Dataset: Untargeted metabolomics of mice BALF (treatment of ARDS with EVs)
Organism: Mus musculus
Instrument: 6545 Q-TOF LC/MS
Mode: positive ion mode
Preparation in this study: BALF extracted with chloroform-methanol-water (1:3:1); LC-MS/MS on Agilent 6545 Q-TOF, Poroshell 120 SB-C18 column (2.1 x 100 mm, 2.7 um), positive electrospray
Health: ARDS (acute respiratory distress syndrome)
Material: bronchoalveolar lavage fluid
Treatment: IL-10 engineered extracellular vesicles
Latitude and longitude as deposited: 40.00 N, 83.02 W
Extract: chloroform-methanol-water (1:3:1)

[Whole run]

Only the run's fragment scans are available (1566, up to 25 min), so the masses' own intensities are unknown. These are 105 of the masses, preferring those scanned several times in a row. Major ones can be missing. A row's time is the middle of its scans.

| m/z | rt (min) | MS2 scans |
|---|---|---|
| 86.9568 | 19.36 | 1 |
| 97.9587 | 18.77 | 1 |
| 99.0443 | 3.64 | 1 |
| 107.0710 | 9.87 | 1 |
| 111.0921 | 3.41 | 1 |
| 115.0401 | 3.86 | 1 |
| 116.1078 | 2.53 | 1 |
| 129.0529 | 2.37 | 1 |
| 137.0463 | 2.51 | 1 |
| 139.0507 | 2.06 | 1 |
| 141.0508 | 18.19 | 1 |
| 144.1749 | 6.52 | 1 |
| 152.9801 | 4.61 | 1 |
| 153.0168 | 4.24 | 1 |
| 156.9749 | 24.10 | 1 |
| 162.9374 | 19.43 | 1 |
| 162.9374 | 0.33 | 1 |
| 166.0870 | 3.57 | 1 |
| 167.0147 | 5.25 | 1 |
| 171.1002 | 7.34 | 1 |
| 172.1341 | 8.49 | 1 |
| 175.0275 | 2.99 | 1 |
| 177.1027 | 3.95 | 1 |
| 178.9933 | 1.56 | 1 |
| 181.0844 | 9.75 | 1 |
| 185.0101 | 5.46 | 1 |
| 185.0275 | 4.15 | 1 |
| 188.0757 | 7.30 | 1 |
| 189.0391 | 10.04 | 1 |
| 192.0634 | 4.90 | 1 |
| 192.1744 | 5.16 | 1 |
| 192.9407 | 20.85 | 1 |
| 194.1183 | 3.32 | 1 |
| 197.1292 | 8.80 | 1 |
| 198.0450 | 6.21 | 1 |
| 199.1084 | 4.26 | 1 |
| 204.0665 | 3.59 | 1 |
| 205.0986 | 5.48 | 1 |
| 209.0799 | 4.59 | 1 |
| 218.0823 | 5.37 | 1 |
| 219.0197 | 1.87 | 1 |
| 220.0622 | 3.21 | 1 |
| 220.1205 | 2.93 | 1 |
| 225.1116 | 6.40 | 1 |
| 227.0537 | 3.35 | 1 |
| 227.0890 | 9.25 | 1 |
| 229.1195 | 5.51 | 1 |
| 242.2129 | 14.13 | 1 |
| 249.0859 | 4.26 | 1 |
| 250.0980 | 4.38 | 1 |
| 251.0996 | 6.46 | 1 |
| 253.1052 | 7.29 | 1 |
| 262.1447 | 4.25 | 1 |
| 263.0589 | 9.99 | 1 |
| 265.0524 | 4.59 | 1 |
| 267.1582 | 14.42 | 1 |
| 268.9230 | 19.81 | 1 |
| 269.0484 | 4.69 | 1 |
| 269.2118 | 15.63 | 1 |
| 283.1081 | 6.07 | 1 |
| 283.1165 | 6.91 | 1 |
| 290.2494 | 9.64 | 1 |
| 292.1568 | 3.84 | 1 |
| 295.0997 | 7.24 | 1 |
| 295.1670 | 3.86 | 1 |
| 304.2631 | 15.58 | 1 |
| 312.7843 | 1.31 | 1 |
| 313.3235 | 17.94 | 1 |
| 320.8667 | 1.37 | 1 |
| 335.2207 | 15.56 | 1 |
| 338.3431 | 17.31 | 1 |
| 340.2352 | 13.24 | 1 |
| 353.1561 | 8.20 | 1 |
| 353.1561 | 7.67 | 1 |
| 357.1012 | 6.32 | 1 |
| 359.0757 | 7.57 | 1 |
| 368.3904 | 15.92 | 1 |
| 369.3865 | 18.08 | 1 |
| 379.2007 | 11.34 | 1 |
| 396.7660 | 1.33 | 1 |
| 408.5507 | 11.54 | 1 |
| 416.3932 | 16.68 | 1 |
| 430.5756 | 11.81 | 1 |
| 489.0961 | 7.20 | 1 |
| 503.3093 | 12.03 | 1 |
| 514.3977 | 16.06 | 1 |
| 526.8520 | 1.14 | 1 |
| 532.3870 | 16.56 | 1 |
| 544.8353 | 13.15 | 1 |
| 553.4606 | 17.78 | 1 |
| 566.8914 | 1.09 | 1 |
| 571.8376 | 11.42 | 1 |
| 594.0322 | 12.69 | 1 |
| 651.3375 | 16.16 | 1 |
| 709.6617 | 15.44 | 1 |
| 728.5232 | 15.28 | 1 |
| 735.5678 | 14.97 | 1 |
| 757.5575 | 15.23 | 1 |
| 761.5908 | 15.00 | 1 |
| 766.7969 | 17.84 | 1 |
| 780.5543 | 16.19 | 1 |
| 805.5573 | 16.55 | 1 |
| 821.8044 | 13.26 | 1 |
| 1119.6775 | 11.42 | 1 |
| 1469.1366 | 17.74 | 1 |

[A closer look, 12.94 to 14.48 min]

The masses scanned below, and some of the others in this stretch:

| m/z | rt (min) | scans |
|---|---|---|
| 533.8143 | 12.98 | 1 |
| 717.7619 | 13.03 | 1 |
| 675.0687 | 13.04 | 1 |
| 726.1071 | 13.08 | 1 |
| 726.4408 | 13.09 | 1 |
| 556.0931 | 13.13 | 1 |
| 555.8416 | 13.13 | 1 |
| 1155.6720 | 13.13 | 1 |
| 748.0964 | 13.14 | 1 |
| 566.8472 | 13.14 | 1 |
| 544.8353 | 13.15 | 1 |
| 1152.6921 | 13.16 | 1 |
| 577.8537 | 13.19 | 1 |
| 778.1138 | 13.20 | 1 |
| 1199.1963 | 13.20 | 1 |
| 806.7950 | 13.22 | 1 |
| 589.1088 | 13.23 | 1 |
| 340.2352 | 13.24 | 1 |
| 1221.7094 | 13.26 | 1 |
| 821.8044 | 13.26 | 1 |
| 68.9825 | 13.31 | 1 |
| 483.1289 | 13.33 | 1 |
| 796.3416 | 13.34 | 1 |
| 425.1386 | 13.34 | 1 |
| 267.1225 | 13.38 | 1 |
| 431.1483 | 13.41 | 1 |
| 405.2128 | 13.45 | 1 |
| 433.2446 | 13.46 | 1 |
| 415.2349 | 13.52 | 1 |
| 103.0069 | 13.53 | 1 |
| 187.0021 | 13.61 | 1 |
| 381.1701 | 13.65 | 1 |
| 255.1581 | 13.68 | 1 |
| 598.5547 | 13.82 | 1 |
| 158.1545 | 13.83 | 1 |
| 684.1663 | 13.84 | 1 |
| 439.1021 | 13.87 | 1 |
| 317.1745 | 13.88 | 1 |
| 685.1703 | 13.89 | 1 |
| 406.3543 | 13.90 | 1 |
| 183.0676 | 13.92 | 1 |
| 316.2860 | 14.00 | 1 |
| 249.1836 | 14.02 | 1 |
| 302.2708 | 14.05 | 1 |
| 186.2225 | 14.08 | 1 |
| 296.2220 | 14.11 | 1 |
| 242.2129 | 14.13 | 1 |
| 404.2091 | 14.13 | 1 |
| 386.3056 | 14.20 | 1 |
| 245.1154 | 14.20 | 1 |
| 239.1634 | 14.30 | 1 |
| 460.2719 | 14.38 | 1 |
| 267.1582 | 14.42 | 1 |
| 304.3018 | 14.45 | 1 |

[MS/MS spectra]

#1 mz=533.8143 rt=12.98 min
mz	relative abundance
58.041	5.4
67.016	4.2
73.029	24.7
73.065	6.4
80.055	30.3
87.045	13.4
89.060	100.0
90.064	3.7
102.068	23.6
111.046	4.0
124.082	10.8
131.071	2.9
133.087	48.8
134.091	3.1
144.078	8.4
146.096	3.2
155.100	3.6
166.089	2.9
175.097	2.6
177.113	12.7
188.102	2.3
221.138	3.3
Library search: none. No confident formula.

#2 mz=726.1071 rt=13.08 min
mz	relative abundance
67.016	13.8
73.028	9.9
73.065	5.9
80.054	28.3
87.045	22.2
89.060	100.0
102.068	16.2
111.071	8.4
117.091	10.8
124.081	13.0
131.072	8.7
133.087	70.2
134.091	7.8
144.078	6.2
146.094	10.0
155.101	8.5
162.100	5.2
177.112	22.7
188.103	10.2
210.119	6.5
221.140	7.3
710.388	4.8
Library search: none. No confident formula.

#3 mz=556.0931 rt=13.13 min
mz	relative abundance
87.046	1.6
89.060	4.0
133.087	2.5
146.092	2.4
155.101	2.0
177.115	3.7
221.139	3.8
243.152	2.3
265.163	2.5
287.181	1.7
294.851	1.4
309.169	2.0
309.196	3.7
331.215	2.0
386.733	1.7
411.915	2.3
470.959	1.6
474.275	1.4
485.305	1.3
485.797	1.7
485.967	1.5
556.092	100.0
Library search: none. No confident formula.

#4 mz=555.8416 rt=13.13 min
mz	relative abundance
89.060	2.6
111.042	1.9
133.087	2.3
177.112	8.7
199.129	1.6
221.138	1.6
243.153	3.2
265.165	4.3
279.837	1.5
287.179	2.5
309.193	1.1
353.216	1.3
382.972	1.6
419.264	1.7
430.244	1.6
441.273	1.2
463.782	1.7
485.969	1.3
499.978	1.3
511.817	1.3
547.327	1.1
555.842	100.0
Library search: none. No confident formula.

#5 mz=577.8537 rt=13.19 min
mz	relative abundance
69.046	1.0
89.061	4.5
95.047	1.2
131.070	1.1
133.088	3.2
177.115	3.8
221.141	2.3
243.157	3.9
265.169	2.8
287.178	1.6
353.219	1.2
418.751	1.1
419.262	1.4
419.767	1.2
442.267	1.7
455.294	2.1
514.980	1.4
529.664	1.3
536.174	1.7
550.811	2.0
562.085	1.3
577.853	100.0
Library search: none. No confident formula.

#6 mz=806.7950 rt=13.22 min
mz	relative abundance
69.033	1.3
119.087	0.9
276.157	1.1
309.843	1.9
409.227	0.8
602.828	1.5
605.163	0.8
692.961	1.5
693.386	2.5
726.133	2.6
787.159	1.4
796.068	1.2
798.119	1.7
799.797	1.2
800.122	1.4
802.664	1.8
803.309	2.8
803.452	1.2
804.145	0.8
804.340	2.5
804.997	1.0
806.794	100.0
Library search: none. No confident formula.

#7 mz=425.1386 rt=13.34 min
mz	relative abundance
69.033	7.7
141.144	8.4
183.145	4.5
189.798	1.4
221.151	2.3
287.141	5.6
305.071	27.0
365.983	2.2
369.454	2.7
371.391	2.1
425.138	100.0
Likely formula C22H26O6 ([M+K]+, ion C22H26KO6+). Another ion of the same compound would help confirm this.
Annotated peaks:
- 69.033: C4H5O+
- 305.071: C21H14K+
- 425.138: precursor

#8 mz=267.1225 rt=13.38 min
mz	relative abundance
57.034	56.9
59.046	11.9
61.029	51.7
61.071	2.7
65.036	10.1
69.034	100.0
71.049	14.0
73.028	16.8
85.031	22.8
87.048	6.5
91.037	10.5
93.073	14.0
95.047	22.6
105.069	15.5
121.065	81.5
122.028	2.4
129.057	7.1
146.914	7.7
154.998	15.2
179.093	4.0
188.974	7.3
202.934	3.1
The ion is C14H19O5+.
Possible structures for C14H20O6 [M+H-H2O]+ (probability):
- 6% Cc1ccc(C2OC(CO)C(O)C(C(O)CO)O2)cc1
- 6% Cc1ccc(C2OCC(O)C(C(O)C(O)CO)O2)cc1
- 88% something else
Annotated peaks:
- 57.034: C3H5O+
- 61.029: C2H5O2+
- 69.034: C4H5O+
- 71.049: C4H7O+
- 73.028: C3H5O2+
- 105.069: C8H9+
- 121.065: C8H9O+
- 179.093: C7H15O5+

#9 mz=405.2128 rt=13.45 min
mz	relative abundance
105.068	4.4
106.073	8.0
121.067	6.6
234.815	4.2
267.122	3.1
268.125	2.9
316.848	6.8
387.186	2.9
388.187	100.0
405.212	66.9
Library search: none. Candidate ion formulas, none certain: C21H27F2N4O2+ 0.21. Precursor loses NH3 to 388.187.

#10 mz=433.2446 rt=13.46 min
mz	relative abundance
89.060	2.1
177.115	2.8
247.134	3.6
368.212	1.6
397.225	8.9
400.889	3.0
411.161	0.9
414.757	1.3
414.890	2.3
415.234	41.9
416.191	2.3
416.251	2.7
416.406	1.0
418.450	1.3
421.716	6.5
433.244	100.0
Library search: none. Candidate ion formulas, none certain: C22H33N4O5+ 0.13. Precursor loses H2O to 415.234, 2 H2O to 397.225.

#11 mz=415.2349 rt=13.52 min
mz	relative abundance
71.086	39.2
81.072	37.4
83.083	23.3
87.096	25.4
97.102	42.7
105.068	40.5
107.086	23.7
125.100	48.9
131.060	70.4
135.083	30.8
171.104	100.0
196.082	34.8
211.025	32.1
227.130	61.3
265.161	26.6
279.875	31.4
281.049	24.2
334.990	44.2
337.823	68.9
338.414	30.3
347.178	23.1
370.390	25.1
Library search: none. No confident formula.

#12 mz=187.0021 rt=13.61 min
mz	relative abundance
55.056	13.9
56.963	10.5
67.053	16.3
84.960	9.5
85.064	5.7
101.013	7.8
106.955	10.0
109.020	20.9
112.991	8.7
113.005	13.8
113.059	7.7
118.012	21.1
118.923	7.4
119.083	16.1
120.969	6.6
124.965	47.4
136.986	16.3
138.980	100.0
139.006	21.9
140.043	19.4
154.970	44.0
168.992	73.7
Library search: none. Candidate ion formulas, none certain: C5H4ClN4O2+ 0.10. Precursor loses H2O to 168.992.

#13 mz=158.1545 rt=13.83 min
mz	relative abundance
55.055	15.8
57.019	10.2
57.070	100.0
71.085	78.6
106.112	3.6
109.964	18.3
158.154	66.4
The ion is C9H20NO+.
Annotated peaks:
- 55.055: C4H7+
- 57.070: C4H9+
- 71.085: C5H11+
- 158.154: precursor

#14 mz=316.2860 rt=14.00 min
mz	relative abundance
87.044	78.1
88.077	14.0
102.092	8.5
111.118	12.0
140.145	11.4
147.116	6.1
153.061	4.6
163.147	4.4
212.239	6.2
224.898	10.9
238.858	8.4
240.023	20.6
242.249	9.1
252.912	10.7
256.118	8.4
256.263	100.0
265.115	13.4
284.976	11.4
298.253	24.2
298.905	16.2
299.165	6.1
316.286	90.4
The ion is C18H38NO3+.
Annotated peaks:
- 87.044: C4H7O2+
- 88.077: C4H10NO+
- 102.092: C5H12NO+
- 111.118: C8H15+
- 140.145: C9H18N+
- 147.116: C11H15+
- 163.147: C12H19+
- 212.239: C14H30N+
- 242.249: C15H32NO+
- 256.263: C16H34NO+
- 316.286: precursor

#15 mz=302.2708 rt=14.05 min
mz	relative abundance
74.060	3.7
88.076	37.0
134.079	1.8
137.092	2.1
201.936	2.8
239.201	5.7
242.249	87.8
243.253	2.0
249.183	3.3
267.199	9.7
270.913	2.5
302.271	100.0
Tentatively 3-[dodecyl(2-hydroxyethyl)amino]propanoic acid, CCCCCCCCCCCCN(CCO)CCC(=O)O or a related isomer (C17H35NO3, [M+H]+).
Annotated peaks:
- 74.060: C3H8NO+
- 88.076: C4H10NO+
- 239.201: C15H27O2+
- 242.249: C15H32NO+
- 302.271: precursor

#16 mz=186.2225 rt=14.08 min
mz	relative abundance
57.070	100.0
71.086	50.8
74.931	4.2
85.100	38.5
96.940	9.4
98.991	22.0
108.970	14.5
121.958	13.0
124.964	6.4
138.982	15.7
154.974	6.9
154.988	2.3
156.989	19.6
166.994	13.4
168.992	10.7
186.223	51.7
The ion is C12H28N+. This scan alone may not settle the call.
Annotated peaks:
- 57.070: C4H9+
- 71.086: C5H11+
- 85.100: C6H13+
- 186.223: precursor

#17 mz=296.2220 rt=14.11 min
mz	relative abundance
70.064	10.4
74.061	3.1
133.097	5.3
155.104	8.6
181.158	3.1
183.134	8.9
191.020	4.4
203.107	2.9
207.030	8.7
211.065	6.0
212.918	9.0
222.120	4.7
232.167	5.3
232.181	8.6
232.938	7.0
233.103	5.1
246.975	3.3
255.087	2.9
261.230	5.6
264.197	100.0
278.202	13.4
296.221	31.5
Best ion formula, uncertain: C17H30NO3+. This scan alone may not settle the call.
Annotated peaks:
- 70.064: C4H8N+
- 264.197: C16H26NO2+
- 296.221: precursor

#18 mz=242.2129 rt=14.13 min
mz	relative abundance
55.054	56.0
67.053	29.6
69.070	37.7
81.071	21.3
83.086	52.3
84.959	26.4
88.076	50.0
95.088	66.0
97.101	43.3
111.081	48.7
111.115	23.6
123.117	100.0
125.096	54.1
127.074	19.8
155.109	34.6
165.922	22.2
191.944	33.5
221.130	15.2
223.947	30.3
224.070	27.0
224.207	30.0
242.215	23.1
The ion is C14H28NO2+.
Annotated peaks:
- 55.054: C4H7+
- 67.053: C5H7+
- 69.070: C5H9+
- 81.071: C6H9+
- 83.086: C6H11+
- 88.076: C4H10NO+
- 97.101: C7H13+
- 111.081: C7H11O+
- 123.117: C9H15+
- 125.096: C8H13O+
- 242.215: precursor

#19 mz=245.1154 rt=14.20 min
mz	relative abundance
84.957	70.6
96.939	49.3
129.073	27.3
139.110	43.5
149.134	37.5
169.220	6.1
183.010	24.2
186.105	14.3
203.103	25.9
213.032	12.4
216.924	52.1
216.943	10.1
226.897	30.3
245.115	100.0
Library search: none. No confident formula. Precursor loses C2H2O to 203.103.

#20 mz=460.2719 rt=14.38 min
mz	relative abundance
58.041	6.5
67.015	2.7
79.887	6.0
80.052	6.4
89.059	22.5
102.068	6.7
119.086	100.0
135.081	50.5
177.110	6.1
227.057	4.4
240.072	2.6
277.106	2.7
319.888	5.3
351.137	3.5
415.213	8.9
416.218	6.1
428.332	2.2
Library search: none. Candidate ion formulas, none certain: C26H38NO6+ 0.46.

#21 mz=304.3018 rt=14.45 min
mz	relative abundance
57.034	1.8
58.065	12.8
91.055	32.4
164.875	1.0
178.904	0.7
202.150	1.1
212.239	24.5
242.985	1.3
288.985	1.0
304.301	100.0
Benzododecinium, CCCCCCCCCCCC[N+](C)(C)Cc1ccccc1 or a close isomer (C21H38N, [M]+). Class: Benzene and substituted derivatives.
Annotated peaks:
- 58.065: C3H8N+
- 91.055: C7H7+
- 212.239: C14H30N+
- 304.301: precursor

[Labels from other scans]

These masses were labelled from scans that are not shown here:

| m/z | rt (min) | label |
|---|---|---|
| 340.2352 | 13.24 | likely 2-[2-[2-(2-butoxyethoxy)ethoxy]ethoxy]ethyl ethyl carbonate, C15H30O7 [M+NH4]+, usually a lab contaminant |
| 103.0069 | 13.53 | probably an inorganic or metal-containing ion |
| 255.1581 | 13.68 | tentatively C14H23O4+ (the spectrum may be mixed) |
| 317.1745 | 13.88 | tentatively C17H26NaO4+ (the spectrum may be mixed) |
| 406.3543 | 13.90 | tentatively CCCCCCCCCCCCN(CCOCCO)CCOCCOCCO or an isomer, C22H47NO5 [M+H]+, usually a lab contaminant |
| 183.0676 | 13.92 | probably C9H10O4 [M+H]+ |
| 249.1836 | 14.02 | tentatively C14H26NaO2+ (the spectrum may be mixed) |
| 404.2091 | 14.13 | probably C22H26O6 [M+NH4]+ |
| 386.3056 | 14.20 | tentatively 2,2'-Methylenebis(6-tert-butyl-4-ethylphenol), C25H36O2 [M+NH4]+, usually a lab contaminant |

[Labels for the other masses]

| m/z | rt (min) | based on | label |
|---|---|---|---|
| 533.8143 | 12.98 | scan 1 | unknown |
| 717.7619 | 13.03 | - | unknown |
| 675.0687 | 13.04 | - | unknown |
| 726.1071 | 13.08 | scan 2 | unknown |
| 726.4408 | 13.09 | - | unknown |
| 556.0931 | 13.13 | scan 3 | unknown |
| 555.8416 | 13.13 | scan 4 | unknown |
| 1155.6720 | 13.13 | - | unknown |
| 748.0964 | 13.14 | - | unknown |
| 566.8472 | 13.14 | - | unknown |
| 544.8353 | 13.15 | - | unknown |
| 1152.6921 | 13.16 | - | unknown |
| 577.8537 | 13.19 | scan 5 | unknown |
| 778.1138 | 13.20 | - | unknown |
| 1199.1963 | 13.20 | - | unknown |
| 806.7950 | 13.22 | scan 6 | unknown |
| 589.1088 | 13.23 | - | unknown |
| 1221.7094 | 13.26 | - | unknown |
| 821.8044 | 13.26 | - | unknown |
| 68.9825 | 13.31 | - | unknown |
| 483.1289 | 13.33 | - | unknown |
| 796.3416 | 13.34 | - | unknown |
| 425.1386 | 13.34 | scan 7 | probably C22H26O6 [M+K]+ |
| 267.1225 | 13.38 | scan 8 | C14H19O5+ |
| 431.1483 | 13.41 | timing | probably [M+2Na-H]+ of the molecule that gives 425.1386 (C22H26O6) |
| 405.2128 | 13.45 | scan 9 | unknown |
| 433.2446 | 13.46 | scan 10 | unknown |
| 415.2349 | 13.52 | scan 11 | unknown |
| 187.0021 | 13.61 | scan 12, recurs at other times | unknown (perhaps background, or a peak's tail) |
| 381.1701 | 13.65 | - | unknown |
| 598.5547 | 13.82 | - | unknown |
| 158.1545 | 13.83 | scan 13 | C9H20NO+ |
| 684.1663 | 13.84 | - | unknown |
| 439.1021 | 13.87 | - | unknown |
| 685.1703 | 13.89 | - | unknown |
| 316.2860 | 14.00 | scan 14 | C18H38NO3+ |
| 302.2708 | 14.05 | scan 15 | tentatively 3-[dodecyl(2-hydroxyethyl)amino]propanoic acid or an isomer, C17H35NO3 [M+H]+, usually a lab contaminant |
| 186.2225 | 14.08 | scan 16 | probably C12H28N+ |
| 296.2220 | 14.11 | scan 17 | tentatively C17H30NO3+ |
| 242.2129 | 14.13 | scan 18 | C14H28NO2+ |
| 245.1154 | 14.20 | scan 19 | unknown |
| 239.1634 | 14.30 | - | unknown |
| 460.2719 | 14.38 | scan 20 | unknown |
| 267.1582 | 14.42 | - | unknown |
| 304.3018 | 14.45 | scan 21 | Benzododecinium or an isomer, C21H38N [M]+, usually a lab contaminant |

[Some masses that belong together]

- At 13.34 min, 2 masses probably come from one molecule, C22H26O6: 425.1386 [M+K]+ and 431.1483 [M+2Na-H]+.